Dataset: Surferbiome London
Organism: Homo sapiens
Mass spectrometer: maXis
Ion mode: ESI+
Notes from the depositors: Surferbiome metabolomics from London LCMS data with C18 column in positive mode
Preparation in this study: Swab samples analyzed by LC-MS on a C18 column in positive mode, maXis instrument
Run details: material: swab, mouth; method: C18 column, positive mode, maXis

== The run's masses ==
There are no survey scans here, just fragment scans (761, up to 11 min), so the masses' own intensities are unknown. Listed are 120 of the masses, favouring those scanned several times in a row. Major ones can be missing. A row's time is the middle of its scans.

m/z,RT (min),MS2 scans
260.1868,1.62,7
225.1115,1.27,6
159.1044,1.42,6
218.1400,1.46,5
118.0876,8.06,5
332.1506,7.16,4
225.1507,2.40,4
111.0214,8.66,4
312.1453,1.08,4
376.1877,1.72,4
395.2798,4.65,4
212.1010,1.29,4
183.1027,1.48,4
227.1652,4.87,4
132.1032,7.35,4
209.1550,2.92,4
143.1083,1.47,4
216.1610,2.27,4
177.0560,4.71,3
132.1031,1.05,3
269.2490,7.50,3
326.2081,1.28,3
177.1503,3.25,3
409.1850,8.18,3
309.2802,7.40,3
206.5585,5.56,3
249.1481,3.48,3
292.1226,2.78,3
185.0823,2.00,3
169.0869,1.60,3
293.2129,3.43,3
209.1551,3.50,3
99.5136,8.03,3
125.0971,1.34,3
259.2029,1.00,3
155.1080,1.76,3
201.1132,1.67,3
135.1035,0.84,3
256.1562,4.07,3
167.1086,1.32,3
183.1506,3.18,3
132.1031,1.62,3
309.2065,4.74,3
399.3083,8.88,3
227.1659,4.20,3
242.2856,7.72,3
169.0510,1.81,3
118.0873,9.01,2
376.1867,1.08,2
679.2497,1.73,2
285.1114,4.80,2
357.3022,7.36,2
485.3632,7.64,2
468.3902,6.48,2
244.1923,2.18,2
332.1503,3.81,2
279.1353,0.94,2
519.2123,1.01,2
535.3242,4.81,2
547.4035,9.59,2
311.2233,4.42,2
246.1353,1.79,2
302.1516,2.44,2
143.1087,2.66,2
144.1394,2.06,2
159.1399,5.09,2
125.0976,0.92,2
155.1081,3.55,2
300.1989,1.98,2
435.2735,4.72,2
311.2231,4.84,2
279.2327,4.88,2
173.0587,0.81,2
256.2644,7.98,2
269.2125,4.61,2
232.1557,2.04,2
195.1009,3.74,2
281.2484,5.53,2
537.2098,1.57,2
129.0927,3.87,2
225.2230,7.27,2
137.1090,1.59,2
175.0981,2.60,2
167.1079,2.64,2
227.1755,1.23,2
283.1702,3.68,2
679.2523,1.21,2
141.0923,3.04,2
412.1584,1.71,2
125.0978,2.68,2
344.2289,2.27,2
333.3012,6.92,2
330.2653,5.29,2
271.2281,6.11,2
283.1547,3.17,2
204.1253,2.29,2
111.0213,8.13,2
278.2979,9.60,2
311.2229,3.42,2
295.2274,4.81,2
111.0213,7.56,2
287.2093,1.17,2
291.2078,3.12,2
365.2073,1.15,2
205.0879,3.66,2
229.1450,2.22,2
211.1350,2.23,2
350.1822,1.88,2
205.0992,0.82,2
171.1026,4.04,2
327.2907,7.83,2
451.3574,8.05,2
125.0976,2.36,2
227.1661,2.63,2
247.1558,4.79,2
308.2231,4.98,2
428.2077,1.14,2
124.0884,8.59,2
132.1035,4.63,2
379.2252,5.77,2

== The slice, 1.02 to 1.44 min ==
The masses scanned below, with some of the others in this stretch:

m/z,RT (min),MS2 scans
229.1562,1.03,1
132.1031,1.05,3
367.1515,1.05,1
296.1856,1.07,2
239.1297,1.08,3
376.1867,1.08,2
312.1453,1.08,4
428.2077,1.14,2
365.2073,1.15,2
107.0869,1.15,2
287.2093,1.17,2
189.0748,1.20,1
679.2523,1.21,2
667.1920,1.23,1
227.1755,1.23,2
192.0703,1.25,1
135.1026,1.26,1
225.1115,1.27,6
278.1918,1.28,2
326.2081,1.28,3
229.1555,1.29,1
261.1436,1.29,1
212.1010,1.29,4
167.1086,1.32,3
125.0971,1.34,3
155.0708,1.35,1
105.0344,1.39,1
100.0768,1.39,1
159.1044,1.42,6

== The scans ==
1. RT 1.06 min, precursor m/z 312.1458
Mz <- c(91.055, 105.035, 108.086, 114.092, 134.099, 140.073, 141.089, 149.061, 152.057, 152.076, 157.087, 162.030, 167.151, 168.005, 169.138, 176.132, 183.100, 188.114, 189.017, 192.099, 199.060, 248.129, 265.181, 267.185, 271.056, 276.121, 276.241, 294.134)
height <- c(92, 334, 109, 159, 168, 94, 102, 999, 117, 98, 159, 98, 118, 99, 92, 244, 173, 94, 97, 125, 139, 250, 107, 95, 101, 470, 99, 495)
Mass differences fit H2O to 294.134, CH2O2 + H2O to 248.129. By mass alone: 91.055 C7H7+.

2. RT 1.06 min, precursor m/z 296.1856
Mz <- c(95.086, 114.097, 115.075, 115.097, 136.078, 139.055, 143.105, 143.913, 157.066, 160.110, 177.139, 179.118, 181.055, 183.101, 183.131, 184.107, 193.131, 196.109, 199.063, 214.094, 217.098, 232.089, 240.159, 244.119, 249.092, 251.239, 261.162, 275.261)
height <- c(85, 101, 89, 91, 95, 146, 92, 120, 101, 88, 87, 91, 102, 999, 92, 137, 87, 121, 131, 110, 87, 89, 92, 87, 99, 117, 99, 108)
Best ion formula, uncertain: C16H26NO4+.

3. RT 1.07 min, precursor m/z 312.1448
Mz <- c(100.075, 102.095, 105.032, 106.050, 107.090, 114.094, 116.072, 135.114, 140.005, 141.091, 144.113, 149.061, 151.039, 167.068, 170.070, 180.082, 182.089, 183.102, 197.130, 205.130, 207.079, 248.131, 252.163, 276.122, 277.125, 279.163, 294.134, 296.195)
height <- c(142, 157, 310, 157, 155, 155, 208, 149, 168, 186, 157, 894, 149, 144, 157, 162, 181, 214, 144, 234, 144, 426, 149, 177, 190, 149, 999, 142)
Best ion formula, uncertain: C15H22NO6+. Some main peaks are unassigned, so the spectrum may be mixed.

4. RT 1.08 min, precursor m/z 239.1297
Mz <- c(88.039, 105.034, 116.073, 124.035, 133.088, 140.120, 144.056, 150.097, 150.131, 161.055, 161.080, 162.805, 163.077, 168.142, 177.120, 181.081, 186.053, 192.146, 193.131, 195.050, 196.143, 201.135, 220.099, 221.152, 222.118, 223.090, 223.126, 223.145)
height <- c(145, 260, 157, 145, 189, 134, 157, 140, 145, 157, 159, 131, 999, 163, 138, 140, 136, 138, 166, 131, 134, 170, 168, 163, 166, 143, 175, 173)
Best ion formula, uncertain: C13H19O4+. A better scan would help confirm this. Some main peaks are unassigned, so the spectrum may be mixed.

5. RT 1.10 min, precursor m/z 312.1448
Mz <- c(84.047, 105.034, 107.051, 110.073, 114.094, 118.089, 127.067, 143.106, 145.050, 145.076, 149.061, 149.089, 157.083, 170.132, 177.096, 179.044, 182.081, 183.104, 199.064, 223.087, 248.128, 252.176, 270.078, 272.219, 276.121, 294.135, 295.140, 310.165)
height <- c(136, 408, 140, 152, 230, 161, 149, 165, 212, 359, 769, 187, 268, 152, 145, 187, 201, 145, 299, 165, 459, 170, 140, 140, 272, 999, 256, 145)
Best ion formula, uncertain: C15H22NO6+.

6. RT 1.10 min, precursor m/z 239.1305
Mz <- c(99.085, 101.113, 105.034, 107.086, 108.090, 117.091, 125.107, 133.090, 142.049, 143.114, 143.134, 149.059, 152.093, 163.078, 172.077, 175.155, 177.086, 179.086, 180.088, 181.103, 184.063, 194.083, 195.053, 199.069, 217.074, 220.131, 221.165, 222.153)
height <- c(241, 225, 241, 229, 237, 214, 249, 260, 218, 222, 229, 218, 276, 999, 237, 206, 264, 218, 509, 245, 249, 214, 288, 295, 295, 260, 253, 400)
By mass alone: 125.107 C7H13N2+, 117.091 C6H13O2+, 107.086 C8H11+.

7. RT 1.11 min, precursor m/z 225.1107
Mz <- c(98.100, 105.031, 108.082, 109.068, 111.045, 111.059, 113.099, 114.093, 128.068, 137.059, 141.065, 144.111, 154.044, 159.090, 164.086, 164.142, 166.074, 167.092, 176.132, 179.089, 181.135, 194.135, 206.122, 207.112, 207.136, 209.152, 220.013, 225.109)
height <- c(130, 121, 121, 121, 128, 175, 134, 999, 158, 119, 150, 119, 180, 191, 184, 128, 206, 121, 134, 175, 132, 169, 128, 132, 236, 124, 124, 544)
By mass alone: 159.090 C10H11N2+. Commonly read as 159.090 (tryptophan immonium), though other structures fit.

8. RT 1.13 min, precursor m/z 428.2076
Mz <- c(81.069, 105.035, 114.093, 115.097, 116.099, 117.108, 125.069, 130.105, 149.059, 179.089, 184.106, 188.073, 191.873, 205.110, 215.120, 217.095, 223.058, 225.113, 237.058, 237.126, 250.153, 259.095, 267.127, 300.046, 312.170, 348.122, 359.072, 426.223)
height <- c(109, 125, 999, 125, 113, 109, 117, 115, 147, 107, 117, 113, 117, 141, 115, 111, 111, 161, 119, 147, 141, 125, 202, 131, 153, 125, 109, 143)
Best ion formula, uncertain: C24H30NO6+. A better scan would help confirm this. Some main peaks are unassigned, so the spectrum may be mixed.

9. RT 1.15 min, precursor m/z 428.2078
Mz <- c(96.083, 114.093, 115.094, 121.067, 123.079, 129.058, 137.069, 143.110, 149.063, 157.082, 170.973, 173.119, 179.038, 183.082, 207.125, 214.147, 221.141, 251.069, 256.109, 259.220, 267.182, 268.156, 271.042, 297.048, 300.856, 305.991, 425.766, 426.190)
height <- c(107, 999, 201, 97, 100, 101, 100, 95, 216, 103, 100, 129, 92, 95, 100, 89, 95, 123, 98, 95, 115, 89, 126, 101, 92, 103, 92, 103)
Best ion formula, uncertain: C24H30NO6+. A better scan would help confirm this. Some main peaks are unassigned, so the spectrum may be mixed.

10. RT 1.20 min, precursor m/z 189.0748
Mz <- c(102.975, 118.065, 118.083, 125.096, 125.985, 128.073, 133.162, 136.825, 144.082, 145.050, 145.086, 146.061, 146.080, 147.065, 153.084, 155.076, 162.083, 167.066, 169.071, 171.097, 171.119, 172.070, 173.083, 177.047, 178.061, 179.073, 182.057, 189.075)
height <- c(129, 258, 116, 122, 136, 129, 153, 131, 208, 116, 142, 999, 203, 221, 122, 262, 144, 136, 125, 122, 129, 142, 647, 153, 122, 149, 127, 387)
By mass alone: 118.065 C8H8N+.

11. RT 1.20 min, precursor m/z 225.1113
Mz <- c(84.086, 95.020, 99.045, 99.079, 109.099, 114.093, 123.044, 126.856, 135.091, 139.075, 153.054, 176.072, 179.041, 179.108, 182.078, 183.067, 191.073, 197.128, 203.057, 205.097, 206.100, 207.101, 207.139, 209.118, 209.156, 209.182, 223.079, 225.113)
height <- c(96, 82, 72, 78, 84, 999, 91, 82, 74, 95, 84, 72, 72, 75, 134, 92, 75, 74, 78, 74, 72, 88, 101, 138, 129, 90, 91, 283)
Best ion formula, uncertain: C12H17O4+. A better scan would help confirm this. Some main peaks are unassigned, so the spectrum may be mixed.

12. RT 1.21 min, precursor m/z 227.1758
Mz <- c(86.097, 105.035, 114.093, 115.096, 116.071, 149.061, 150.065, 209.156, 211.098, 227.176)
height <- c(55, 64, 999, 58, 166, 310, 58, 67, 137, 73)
Best ion formula, uncertain: C12H23N2O2+. A better scan would help confirm this. Some main peaks are unassigned, so the spectrum may be mixed.

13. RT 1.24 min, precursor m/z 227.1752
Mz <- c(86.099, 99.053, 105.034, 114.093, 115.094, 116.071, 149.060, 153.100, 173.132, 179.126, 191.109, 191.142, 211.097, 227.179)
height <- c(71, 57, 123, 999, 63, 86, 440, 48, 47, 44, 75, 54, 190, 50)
Best ion formula, uncertain: C12H23N2O2+. Some main peaks are unassigned, so the spectrum may be mixed.

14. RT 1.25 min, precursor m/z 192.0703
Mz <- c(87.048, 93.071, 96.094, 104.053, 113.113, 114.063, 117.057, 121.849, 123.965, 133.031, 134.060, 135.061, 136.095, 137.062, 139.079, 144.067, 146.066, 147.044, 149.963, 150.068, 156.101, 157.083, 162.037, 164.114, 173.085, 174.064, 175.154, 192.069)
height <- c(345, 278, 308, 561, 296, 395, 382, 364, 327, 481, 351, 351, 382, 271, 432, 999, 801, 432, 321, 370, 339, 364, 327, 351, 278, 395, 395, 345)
Mass differences fit CH4S to 144.067.

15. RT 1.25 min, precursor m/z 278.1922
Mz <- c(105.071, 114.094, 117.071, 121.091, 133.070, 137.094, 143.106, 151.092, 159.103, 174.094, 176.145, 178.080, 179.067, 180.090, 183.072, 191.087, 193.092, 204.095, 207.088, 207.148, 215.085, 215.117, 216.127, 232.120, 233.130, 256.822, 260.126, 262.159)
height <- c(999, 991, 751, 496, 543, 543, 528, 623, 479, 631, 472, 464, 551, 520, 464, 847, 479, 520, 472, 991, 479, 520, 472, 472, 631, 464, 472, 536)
Best ion formula, uncertain: C20H24N+. A better scan would help confirm this. Some main peaks are unassigned, so the spectrum may be mixed.

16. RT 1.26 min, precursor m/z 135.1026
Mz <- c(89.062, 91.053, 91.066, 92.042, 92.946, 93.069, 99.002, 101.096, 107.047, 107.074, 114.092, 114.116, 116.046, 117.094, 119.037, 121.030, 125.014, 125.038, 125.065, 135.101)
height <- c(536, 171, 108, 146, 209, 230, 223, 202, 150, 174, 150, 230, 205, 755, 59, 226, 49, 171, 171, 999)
Best ion formula, uncertain: C6H15O3+. A better scan would help confirm this. Some main peaks are unassigned, so the spectrum may be mixed.

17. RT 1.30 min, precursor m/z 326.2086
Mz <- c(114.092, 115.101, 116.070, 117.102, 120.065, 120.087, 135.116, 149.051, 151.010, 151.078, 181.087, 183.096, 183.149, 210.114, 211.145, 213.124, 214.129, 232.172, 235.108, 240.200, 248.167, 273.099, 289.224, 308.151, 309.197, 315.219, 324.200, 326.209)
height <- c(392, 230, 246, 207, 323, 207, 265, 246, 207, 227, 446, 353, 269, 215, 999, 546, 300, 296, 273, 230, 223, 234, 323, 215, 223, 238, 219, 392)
By mass alone: 135.116 C10H15+, 120.065 C4H10NO3+, 117.102 C5H13N2O+, 116.070 C5H10NO2+.

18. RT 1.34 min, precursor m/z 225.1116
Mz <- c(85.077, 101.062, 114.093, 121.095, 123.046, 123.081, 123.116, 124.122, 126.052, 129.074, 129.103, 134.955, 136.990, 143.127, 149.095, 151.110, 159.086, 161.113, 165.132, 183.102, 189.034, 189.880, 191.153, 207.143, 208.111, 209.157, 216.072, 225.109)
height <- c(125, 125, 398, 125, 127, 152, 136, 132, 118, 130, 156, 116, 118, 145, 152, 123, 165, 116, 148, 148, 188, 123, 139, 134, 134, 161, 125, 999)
Mass differences fit C2H2O3 to 151.110. By mass alone: 123.116 C9H15+.

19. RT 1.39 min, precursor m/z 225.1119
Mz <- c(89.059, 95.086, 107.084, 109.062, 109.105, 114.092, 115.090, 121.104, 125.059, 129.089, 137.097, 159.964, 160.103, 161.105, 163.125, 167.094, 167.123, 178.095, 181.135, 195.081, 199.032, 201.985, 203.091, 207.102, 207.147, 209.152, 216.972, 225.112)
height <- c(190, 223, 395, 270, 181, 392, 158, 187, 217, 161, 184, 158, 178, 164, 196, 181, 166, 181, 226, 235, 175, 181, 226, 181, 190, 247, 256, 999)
Best ion formula, uncertain: C12H17O4+. A better scan would help confirm this. Some main peaks are unassigned, so the spectrum may be mixed.

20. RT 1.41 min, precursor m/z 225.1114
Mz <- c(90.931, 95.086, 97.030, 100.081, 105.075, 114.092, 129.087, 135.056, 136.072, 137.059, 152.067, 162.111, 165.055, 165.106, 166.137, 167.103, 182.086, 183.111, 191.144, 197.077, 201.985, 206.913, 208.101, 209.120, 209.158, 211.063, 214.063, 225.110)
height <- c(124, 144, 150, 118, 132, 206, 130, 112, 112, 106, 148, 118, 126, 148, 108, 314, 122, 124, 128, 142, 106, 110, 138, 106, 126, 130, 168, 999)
Best ion formula, uncertain: C12H17O4+. A better scan would help confirm this. Some main peaks are unassigned, so the spectrum may be mixed.

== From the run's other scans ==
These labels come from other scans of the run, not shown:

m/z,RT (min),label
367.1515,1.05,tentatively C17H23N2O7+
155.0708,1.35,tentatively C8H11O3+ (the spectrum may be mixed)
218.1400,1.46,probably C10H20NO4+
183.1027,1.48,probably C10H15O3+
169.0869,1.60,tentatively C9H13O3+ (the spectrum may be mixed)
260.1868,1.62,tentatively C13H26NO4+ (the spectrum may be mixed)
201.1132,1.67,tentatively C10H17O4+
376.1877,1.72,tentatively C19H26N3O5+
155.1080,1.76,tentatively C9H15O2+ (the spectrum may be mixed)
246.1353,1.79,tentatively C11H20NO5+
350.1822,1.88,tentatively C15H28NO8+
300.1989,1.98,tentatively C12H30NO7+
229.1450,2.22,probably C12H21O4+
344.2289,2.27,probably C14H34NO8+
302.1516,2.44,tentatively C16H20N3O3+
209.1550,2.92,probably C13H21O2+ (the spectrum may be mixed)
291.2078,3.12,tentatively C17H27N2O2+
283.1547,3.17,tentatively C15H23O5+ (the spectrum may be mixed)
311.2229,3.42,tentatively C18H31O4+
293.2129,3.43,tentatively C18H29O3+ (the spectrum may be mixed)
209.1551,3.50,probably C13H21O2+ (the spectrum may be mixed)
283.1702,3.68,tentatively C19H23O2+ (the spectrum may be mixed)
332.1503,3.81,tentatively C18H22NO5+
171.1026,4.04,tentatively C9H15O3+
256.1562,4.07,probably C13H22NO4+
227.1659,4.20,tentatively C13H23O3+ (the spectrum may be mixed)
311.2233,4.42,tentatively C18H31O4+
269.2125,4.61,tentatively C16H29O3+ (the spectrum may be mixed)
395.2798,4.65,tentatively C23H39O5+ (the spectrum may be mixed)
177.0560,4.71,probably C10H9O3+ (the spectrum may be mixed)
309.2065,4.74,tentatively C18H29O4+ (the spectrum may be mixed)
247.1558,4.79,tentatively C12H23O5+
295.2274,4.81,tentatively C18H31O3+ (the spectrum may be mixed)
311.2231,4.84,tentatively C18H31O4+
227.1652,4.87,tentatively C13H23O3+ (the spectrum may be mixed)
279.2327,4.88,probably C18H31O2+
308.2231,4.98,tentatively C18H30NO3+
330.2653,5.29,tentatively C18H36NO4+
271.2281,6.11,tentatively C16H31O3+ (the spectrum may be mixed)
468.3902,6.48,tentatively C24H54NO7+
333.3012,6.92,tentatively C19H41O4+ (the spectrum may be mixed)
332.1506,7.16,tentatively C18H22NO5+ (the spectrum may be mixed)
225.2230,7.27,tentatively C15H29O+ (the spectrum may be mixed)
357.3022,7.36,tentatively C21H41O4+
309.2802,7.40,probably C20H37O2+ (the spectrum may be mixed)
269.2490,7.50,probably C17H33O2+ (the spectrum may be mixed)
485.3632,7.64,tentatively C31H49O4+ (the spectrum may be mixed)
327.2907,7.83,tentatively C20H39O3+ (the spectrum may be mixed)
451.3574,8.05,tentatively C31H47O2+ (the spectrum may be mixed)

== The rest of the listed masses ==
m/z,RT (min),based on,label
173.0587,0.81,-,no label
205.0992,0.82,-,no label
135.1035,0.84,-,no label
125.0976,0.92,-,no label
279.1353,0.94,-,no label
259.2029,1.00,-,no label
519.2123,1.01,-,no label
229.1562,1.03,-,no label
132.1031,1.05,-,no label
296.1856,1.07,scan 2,tentatively C16H26NO4+
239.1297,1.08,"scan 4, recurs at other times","tentatively C13H19O4+ (the spectrum may be mixed) (perhaps background, or a peak's tail)"
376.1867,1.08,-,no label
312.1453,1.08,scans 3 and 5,tentatively C15H22NO6+ (the spectrum may be mixed)
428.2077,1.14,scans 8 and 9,tentatively C24H30NO6+ (the spectrum may be mixed)
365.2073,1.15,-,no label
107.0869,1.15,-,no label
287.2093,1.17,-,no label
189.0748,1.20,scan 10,no label
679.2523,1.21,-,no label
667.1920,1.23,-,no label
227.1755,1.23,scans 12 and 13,tentatively C12H23N2O2+ (the spectrum may be mixed)
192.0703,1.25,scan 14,no label
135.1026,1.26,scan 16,tentatively C6H15O3+ (the spectrum may be mixed)
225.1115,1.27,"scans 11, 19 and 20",tentatively C12H17O4+ (the spectrum may be mixed)
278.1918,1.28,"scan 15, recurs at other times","tentatively C20H24N+ (the spectrum may be mixed) (perhaps background, or a peak's tail)"
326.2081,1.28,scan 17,no label
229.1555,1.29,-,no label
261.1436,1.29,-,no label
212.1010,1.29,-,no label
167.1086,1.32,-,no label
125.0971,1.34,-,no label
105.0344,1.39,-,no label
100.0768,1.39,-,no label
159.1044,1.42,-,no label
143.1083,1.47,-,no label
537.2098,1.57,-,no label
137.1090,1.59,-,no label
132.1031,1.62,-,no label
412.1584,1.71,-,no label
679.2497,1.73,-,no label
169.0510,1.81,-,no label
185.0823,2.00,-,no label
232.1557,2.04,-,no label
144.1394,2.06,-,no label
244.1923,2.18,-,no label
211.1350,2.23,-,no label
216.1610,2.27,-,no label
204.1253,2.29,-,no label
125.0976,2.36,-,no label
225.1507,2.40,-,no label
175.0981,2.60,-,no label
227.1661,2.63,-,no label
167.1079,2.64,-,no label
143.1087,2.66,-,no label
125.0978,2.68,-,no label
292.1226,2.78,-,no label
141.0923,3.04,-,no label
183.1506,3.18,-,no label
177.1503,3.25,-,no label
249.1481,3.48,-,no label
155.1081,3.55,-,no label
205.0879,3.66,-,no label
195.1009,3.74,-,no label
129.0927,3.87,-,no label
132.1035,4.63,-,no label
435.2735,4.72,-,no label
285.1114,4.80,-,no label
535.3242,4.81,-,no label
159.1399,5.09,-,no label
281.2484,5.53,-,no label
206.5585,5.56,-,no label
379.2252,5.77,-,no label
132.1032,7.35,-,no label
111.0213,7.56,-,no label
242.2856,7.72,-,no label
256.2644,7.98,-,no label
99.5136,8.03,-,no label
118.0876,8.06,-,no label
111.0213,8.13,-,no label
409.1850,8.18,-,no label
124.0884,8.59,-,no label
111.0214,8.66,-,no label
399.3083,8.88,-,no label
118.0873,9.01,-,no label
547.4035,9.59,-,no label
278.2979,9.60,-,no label